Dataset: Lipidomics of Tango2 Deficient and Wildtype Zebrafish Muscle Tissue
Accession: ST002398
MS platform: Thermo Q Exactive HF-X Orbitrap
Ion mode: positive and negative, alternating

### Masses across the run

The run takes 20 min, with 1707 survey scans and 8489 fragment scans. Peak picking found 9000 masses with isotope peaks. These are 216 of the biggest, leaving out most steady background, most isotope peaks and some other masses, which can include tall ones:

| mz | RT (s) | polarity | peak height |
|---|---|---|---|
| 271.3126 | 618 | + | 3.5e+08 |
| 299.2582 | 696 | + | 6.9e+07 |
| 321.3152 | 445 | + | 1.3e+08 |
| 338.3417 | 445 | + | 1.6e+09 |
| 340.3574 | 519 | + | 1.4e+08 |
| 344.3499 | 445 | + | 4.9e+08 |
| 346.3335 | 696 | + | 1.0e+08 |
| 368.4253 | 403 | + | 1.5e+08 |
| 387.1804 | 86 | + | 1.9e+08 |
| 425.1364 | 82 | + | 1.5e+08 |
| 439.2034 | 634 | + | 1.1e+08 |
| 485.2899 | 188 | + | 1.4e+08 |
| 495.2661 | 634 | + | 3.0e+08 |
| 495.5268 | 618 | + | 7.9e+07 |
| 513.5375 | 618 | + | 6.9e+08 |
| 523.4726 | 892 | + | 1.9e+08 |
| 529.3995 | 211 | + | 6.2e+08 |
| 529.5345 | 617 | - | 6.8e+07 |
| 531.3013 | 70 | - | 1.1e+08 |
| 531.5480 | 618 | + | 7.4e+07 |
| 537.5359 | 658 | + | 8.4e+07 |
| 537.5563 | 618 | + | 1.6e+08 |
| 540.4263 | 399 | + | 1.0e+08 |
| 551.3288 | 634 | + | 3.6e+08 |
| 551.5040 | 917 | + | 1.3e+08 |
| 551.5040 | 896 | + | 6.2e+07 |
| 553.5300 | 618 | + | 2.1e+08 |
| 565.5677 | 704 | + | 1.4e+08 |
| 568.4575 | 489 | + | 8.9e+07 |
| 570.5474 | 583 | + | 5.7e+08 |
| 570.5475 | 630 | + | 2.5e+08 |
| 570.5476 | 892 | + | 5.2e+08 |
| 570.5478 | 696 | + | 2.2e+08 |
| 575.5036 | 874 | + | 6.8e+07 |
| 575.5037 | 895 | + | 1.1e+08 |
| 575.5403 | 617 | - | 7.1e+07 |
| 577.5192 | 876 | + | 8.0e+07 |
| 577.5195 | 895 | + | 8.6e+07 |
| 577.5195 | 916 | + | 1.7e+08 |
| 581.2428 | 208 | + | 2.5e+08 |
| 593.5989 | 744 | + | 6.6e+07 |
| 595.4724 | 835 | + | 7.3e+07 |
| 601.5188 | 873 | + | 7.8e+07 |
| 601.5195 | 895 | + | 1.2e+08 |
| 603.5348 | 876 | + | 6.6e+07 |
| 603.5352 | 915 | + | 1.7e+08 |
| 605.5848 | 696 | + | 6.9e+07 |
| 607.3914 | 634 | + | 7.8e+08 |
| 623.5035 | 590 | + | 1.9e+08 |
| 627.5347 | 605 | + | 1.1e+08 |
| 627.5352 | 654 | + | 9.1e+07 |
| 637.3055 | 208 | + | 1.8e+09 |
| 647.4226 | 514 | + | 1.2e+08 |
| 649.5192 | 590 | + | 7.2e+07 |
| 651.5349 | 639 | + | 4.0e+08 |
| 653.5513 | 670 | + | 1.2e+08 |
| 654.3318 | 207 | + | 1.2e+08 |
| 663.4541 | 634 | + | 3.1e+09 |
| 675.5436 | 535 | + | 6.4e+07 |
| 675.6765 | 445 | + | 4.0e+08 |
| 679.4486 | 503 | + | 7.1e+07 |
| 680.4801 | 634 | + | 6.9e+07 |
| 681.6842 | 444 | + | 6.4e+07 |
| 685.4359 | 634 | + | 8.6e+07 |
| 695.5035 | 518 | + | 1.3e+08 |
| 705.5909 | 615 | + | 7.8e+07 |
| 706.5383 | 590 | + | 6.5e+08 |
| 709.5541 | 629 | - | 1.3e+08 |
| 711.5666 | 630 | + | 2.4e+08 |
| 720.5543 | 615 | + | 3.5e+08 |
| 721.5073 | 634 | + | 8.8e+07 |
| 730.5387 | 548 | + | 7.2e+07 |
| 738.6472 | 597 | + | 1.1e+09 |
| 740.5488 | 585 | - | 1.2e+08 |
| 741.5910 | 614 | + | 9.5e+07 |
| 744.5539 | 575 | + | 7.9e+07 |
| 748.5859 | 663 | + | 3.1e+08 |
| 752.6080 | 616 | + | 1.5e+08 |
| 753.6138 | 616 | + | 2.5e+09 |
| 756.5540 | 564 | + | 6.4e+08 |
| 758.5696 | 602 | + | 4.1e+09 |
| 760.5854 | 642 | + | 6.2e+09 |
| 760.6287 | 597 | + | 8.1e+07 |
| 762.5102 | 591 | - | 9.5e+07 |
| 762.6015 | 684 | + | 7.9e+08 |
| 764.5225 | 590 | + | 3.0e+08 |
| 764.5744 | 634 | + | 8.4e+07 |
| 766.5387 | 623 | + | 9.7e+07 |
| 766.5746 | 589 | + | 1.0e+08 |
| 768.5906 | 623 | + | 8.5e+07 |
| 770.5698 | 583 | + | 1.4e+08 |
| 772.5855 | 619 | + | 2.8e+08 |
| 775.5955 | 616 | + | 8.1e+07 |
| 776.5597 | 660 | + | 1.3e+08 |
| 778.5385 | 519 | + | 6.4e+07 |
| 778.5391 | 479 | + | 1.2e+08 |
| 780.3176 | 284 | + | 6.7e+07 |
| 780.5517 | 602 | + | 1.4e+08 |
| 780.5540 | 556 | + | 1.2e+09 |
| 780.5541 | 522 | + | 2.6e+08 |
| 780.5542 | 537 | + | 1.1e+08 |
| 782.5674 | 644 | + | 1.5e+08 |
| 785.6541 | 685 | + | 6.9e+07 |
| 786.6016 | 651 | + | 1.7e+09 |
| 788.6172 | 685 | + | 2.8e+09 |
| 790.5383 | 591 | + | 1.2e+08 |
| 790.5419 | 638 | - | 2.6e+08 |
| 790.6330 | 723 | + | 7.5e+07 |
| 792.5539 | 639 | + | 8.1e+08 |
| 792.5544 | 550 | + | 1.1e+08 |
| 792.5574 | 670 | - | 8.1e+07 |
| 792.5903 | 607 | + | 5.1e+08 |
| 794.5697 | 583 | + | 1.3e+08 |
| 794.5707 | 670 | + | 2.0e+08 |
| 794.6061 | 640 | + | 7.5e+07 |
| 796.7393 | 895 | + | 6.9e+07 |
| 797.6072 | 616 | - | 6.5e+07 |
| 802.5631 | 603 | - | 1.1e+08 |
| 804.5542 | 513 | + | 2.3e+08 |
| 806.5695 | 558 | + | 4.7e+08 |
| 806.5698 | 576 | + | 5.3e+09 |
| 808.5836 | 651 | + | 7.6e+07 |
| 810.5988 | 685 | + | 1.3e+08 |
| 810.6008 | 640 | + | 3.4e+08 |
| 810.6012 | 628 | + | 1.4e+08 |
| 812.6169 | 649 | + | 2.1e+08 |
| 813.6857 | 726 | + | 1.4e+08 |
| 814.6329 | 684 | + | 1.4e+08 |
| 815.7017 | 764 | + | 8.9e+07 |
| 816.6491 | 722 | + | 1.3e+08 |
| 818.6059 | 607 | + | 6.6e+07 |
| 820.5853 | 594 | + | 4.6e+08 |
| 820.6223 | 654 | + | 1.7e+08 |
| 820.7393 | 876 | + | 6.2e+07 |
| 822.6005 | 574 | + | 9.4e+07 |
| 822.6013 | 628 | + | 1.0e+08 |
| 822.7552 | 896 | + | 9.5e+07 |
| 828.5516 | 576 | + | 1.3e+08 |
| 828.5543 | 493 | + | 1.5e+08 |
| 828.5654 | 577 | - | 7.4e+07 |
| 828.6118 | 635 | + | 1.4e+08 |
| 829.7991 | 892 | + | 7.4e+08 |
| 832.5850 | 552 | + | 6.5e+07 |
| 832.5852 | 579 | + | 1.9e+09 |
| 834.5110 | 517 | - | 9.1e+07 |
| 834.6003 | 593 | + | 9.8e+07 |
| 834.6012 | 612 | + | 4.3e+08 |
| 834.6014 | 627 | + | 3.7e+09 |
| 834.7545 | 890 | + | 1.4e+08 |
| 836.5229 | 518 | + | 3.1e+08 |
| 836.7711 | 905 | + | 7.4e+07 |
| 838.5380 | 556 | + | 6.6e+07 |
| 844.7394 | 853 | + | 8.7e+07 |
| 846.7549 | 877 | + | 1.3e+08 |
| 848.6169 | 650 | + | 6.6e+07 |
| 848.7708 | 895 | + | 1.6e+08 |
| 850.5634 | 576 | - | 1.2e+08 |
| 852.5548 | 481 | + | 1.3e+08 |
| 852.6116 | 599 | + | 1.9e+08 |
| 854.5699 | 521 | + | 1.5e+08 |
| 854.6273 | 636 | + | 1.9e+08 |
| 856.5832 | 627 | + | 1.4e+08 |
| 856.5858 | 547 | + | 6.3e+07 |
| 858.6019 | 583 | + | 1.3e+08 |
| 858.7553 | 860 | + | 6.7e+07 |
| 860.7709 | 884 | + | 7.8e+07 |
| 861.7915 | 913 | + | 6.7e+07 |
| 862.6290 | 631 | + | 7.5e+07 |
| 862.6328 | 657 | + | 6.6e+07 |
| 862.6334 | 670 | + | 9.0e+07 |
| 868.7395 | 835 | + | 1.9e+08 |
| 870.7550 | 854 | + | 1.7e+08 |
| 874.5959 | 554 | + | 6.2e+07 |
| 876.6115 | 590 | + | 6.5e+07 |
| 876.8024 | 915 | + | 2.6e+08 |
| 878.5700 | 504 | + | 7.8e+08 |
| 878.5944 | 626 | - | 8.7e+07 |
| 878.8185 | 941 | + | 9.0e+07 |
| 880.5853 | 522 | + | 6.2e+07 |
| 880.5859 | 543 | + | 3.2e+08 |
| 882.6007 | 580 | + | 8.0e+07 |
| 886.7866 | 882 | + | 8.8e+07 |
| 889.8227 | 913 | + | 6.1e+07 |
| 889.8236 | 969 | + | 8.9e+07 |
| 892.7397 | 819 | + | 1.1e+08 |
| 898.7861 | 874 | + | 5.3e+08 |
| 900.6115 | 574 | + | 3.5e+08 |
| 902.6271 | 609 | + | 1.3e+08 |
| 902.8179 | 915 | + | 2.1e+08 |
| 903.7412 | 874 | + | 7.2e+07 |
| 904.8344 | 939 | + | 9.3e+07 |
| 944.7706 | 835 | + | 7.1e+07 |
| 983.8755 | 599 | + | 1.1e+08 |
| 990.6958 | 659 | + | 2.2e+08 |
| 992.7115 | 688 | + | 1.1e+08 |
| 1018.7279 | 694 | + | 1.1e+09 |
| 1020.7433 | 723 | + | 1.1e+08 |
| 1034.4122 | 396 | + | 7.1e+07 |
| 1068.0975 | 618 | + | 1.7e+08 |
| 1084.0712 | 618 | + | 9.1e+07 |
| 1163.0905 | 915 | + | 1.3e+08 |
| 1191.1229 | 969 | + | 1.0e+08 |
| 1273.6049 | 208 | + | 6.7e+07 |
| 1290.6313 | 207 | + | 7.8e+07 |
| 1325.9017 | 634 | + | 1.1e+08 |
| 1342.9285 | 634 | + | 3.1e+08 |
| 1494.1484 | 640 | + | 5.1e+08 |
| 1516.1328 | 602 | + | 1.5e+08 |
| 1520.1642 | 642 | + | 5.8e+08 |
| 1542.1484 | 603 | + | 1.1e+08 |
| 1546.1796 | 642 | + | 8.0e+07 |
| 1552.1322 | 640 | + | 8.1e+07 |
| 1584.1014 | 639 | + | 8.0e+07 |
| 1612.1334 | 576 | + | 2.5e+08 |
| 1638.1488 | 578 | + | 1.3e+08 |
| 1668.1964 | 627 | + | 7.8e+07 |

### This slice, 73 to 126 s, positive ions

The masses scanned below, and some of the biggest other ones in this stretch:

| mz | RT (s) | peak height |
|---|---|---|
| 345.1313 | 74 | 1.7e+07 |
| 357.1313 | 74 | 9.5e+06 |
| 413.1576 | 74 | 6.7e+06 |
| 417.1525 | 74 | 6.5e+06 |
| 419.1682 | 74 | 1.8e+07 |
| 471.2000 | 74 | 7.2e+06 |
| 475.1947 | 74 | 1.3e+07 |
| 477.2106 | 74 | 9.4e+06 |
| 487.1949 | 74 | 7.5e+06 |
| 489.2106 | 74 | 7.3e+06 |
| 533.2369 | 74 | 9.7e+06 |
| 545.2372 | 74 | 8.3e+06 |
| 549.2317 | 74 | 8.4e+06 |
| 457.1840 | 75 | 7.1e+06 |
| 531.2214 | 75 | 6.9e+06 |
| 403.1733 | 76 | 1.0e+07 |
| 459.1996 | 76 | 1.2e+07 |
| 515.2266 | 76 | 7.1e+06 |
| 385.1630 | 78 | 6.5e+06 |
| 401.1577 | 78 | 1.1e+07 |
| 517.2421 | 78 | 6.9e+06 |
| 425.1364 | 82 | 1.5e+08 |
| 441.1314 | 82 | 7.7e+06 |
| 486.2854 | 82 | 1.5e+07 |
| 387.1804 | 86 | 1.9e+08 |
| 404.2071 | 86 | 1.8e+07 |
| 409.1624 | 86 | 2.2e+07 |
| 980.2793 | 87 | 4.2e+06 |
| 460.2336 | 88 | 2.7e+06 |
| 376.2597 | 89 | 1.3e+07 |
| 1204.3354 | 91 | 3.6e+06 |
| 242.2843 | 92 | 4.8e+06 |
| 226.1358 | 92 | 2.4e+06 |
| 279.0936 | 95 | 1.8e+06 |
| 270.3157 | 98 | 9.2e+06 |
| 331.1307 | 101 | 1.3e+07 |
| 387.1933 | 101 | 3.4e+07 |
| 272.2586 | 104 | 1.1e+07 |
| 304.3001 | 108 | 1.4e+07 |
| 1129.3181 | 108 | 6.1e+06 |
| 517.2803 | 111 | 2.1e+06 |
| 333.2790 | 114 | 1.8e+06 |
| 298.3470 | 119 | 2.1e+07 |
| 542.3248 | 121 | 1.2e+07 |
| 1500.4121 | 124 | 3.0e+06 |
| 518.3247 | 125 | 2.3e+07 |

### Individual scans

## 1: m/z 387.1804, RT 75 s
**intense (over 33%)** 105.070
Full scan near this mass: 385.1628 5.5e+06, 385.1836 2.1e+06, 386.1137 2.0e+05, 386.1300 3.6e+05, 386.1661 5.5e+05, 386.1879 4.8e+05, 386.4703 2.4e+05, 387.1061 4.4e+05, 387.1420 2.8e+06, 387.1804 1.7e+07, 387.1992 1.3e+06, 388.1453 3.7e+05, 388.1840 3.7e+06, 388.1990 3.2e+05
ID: Ion formula probably C22H27O6+. Confidence 0.76.
Possible structures for C22H26O6 [M+H]+ (probability):
  Cc1ccc(C2OC3COC(c4ccc(C)cc4)OC3C(C(O)CO)O2)cc1 (0.39)
  none of these (0.61)
Assigned peaks:
  105.070: C8H9+

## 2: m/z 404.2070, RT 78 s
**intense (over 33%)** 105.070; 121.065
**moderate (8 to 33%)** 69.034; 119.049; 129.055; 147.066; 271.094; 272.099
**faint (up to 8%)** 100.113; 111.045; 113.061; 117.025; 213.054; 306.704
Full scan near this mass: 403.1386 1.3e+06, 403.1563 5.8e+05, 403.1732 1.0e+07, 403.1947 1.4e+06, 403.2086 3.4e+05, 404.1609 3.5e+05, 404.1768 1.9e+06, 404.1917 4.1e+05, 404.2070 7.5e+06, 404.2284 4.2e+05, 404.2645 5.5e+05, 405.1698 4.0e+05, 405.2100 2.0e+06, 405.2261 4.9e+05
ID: Comes out with scan 1, and together they fit one molecule, C22H26O6, as [M+H]+ there and [M+NH4]+ here. So this ion is probably C22H30NO6+.
Possible structures for C22H26O6 [M+NH4]+ (probability):
  Cc1ccc(C2OC3COC(c4ccc(C)cc4)OC3C(C(O)CO)O2)cc1 (0.27)
  Cc1ccc(C2OCC(C(O)C(O)C3COC(c4ccc(C)cc4)O3)O2)cc1 (0.07)
  Cc1ccccc1C1(C)OC2COC(c3ccccc3)OC2C(C(O)CO)O1 (0.04)
  Cc1ccc(C2OCC(C3OC(c4ccc(C)cc4)OC3C(O)CO)O2)cc1 (0.03)
  none of these (0.59)
Assigned peaks:
  69.034: C4H5O+
  105.070: C8H9+
  111.045: C6H7O2+
  113.061: C6H9O2+
  119.049: C8H7O+
  121.065: C8H9O+
  129.055: C6H9O3+
  147.066: C6H11O4+

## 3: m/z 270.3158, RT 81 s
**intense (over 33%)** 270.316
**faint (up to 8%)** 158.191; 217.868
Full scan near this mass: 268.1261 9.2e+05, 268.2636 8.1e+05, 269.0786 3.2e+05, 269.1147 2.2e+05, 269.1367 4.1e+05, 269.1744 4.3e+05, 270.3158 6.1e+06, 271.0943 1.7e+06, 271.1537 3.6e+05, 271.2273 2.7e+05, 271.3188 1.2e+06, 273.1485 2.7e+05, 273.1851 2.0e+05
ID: The ion is C18H40N+. This scan alone may not settle the call. Confidence 0.95.
Assigned peaks:
  158.191: C10H24N+
  270.316: C18H40N+ (precursor)

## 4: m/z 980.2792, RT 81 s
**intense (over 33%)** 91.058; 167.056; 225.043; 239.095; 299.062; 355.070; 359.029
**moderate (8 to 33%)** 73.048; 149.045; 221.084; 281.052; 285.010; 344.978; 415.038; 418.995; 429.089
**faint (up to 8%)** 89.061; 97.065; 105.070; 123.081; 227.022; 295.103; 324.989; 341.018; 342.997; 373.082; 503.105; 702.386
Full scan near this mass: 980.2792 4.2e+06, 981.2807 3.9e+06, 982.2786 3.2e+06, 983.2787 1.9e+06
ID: Reads as siloxane background ion. Confidence 0.95.

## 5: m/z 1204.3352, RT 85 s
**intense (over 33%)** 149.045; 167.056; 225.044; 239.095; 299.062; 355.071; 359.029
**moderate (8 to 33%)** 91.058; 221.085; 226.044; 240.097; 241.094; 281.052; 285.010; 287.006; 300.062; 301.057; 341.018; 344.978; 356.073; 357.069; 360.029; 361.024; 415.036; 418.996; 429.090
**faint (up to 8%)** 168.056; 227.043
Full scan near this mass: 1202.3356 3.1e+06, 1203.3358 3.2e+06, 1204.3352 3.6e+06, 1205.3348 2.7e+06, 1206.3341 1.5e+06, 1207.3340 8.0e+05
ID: Small ions: 168.056 C10H6N3+, 149.045 C5H9O5+. Formula: undetermined. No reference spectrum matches.

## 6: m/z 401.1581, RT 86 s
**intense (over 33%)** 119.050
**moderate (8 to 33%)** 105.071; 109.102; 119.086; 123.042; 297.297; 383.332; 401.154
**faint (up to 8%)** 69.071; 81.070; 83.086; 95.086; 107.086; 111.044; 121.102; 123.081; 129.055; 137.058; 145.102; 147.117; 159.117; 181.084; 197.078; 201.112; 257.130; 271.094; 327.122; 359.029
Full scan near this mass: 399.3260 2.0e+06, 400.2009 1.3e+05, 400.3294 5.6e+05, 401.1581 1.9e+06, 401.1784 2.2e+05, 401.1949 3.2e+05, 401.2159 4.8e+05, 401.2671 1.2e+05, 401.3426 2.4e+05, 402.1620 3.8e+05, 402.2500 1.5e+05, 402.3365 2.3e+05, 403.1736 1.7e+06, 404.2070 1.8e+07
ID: Ion formula probably C20H26NaO7+. This scan alone may not settle the call. Confidence 0.82.
Assigned peaks:
  69.071: C5H9+
  81.070: C6H9+
  83.086: C6H11+
  95.086: C7H11+
  105.071: C8H9+
  107.086: C8H11+
  109.102: C8H13+
  111.044: C6H7O2+
  119.050: C8H7O+
  119.086: C9H11+
  121.102: C9H13+
  123.042: C5H8NaO2+
  123.081: C8H11O+
  129.055: C6H9O3+
  137.058: C6H10NaO2+
  145.102: C11H13+
  147.117: C11H15+
  159.117: C12H15+
  181.084: C8H14NaO3+
  201.112: C10H17O4+
  327.122: C17H20NaO5+

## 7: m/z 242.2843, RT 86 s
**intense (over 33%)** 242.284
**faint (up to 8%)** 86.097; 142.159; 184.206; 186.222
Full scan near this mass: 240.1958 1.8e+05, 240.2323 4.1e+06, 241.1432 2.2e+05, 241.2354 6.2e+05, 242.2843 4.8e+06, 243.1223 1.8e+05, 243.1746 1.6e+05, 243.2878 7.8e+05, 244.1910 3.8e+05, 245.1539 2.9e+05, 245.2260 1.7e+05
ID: [M]+ of C16H36N; best candidate, uncertain: Tetrabutylammonium, CCCC[N+](CCCC)(CCCC)CCCC. Confidence 0.63. Class: Organonitrogen compounds.
Possible structures for C16H36N [M]+ (probability):
  Tetrabutylammonium, CCCC[N+](CCCC)(CCCC)CCCC (0.63)
  none of these (0.37)
Assigned peaks:
  86.097: C5H12N+
  142.159: C9H20N+
  184.206: C12H26N+
  186.222: C12H28N+
  242.284: C16H36N+ (precursor)

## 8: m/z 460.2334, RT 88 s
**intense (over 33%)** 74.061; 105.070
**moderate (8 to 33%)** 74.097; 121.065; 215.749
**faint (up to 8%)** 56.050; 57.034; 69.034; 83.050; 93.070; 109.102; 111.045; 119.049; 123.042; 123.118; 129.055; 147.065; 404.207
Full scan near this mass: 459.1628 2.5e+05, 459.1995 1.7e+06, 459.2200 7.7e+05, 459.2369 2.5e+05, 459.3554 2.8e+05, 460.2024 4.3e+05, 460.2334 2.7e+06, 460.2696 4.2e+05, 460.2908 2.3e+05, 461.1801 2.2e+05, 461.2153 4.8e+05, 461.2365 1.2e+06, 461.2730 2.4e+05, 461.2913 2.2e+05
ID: Formula candidates: C25H34NO7+ 0.75. Under C25H34NO7+: fragments: 147.065 C6H11O4+, 129.055 C6H9O3+, 121.065 C8H9O+, 105.070 C8H9+, 69.034 C4H5O+. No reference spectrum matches.

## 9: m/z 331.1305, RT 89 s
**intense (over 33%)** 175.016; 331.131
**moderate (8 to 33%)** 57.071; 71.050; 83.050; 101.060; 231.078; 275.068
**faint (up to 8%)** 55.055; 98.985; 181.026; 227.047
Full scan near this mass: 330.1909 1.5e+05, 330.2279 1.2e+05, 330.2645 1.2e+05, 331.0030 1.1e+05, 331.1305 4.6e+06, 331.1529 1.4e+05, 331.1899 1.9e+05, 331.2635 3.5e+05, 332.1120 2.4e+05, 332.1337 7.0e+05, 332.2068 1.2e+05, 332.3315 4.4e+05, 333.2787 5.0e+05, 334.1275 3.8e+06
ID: Precursor loses C4H8 to 275.068. Formula candidates: C15H24O6P+ 0.71; C20H20NaO3+ 0.08. Top candidate: [M+H]+ of C15H23O6P. Under C15H24O6P+: assigned product ions: 275.068 C11H16O6P+, 231.078 C10H16O4P+, 227.047 C10H12O4P+, 175.016 C6H8O4P+, 101.060 C5H9O2+, 83.050 C5H7O+, 71.050 C4H7O+, 57.071 C4H9+. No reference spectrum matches.

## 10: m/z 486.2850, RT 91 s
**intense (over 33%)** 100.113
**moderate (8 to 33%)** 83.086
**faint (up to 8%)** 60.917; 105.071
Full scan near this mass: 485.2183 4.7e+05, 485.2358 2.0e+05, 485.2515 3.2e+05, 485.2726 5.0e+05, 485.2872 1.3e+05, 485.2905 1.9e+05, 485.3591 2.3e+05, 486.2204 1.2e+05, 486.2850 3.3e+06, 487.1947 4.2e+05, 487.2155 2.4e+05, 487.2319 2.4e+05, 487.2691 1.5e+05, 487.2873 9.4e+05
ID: Formula candidates: C28H40NO6+ 0.79; C21H45NO9P+ 0.09. Under C28H40NO6+: assigned product ions: 105.071 C8H9+, 83.086 C6H11+. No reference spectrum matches.

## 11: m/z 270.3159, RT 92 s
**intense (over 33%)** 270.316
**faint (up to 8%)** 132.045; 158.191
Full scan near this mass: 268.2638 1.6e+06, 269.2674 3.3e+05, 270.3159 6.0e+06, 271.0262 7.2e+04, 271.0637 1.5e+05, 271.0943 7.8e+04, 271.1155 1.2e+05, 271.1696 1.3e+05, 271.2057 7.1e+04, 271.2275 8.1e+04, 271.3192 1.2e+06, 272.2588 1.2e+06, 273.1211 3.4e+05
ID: The ion is C18H40N+. This scan alone may not settle the call. Confidence 0.95.
Assigned peaks:
  158.191: C10H24N+
  270.316: C18H40N+ (precursor)

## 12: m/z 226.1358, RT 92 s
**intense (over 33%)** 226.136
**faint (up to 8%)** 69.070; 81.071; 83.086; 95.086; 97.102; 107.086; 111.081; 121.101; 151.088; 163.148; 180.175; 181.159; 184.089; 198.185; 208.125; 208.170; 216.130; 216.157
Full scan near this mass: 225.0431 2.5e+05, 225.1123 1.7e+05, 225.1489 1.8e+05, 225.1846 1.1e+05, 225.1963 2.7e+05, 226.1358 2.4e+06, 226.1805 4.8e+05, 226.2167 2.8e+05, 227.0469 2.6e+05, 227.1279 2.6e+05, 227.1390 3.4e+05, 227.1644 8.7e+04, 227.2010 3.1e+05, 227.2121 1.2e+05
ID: Precursor loses C3H6 to 184.089. Small ions: 163.148 C12H19+, 121.101 C9H13+, 107.086 C8H11+, 97.102 C7H13+, 95.086 C7H11+, 83.086 C6H11+, 81.071 C6H9+, 69.070 C5H9+. Formula: undetermined. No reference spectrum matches.

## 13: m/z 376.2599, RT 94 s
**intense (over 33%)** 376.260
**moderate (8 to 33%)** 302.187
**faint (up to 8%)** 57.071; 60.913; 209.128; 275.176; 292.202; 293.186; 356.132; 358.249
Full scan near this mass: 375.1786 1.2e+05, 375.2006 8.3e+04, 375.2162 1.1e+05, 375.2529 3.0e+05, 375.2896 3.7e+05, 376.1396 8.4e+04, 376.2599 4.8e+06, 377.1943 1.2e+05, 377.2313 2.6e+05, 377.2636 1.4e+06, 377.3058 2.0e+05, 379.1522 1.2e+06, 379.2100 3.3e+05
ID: [M+H]+ of C21H33N3O3, probably CC(C)(C)C(=O)Nc1cc(NC(=O)C(C)(C)C)cc(NC(=O)C(C)(C)C)c1. Confidence 0.76. Class: Benzene and substituted derivatives.
Possible structures for C21H33N3O3 [M+H]+ (probability):
  CC(C)(C)C(=O)Nc1cc(NC(=O)C(C)(C)C)cc(NC(=O)C(C)(C)C)c1 (0.76)
  none of these (0.24)
Assigned peaks:
  57.071: C4H9+
  209.128: C11H17N2O2+
  275.176: C16H23N2O2+
  293.186: C16H25N2O3+
  302.187: C17H24N3O2+
  376.260: C21H34N3O3+ (precursor)

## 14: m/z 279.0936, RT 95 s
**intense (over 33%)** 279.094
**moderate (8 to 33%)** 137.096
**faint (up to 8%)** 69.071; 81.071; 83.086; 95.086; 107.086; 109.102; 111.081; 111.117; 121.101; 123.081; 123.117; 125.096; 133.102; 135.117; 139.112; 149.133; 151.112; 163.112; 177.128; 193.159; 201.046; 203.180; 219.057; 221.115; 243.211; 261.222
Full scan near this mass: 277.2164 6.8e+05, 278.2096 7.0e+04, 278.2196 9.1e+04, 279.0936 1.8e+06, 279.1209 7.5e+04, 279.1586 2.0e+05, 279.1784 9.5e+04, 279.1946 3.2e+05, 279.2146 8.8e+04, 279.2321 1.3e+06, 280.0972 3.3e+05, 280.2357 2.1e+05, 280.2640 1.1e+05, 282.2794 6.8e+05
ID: Ion formula probably C18H16OP+. This spectrum alone may not be enough to confirm it. The spectrum may be mixed.

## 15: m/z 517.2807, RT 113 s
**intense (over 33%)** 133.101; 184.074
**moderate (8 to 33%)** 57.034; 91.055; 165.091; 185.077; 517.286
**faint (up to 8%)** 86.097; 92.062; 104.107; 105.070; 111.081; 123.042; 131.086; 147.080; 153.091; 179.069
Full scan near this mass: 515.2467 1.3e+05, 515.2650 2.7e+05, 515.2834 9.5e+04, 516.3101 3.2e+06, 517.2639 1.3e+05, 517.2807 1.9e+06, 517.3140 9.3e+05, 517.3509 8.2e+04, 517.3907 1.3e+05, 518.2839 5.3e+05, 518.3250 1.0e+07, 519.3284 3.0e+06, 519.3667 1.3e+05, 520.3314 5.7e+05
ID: Small ions: 133.101 C10H13+, 104.107 C5H14NO+, 91.055 C7H7+, 57.034 C3H5O+. Formula: undetermined. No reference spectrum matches.

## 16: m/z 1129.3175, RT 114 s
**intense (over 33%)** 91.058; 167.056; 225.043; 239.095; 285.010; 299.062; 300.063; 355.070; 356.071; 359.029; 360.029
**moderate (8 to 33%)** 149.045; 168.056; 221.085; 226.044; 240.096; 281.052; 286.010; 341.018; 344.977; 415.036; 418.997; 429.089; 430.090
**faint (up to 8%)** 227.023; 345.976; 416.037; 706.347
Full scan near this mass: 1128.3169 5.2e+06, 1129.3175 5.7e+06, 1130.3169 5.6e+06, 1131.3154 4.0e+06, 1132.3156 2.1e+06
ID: Reads as siloxane background ion. Confidence 0.95.

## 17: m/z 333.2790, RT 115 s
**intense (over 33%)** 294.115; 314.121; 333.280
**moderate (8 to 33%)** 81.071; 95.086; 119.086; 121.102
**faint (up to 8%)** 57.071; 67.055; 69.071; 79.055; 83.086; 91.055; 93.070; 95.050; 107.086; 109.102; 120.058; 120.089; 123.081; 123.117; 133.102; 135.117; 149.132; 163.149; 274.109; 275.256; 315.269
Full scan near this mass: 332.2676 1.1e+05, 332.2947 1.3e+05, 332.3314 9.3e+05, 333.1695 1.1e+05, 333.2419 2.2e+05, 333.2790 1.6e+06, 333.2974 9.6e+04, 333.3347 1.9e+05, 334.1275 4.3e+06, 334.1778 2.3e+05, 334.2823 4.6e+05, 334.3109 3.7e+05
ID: The ion is C22H37O2+. Some main peaks are unassigned, so the spectrum may be mixed.

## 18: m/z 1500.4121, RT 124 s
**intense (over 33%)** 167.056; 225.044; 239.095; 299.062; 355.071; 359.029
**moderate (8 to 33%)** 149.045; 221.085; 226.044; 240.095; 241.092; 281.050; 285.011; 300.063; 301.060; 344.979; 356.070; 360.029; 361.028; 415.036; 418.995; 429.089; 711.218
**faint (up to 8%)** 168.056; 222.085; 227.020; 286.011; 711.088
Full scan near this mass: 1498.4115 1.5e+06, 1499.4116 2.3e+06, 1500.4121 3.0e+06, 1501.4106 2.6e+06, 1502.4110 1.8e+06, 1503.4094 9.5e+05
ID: Reads as siloxane background ion. Confidence 0.95.

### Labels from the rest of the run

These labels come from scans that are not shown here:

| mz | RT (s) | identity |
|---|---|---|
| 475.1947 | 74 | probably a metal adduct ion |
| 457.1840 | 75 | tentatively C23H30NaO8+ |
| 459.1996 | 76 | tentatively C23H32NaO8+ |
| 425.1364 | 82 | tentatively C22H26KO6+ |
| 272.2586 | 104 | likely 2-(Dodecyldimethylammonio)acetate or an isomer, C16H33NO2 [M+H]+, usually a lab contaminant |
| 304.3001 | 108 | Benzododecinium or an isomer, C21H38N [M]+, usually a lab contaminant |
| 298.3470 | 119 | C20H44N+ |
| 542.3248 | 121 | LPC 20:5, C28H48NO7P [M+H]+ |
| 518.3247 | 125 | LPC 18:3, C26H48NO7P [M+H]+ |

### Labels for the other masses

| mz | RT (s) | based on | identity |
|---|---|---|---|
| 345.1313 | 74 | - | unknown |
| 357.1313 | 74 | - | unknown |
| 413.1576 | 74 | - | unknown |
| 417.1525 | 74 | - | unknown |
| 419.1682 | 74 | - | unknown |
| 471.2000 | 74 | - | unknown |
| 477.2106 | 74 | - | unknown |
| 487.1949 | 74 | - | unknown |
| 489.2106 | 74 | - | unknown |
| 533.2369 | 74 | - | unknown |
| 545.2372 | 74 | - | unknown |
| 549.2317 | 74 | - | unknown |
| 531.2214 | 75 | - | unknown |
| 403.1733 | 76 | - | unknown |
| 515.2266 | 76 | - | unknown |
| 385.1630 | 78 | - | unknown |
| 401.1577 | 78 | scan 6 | tentatively C20H26NaO7+ |
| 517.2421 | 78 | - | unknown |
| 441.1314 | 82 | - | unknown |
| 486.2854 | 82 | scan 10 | unknown |
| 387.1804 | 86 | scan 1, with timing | probably [M+H]+ of the molecule that gives 404.2071 (C22H26O6) |
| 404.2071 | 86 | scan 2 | probably C22H26O6 [M+NH4]+ |
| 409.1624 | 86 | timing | probably [M+Na]+ of the molecule that gives 404.2071 (C22H26O6) |
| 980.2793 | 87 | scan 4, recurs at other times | probably a siloxane background ion (perhaps background, or a peak's tail) |
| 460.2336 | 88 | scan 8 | unknown |
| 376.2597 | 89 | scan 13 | likely CC(C)(C)C(=O)Nc1cc(NC(=O)C(C)(C)C)cc(NC(=O)C(C)(C)C)c1, C21H33N3O3 [M+H]+, usually a lab contaminant |
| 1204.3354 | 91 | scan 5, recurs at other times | unknown (perhaps background, or a peak's tail) |
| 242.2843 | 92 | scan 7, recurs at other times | tentatively Tetrabutylammonium, C16H36N [M]+, usually a lab contaminant (perhaps background, or a peak's tail) |
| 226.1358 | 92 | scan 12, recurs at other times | unknown (perhaps background, or a peak's tail) |
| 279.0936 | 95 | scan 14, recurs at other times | tentatively C18H16OP+ (the spectrum may be mixed) (perhaps background, or a peak's tail) |
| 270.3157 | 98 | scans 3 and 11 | probably C18H40N+ |
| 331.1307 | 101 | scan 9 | unknown |
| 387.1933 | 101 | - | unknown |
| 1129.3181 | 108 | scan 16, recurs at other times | probably a siloxane background ion (perhaps background, or a peak's tail) |
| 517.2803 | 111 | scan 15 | unknown |
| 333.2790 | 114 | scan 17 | probably C22H37O2+ (the spectrum may be mixed) |
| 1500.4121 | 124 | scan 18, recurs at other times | probably a siloxane background ion (perhaps background, or a peak's tail) |

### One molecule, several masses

- At 86 s, 3 masses probably come from one molecule, C22H26O6: 404.2071 [M+NH4]+, 387.1804 [M+H]+ and 409.1624 [M+Na]+.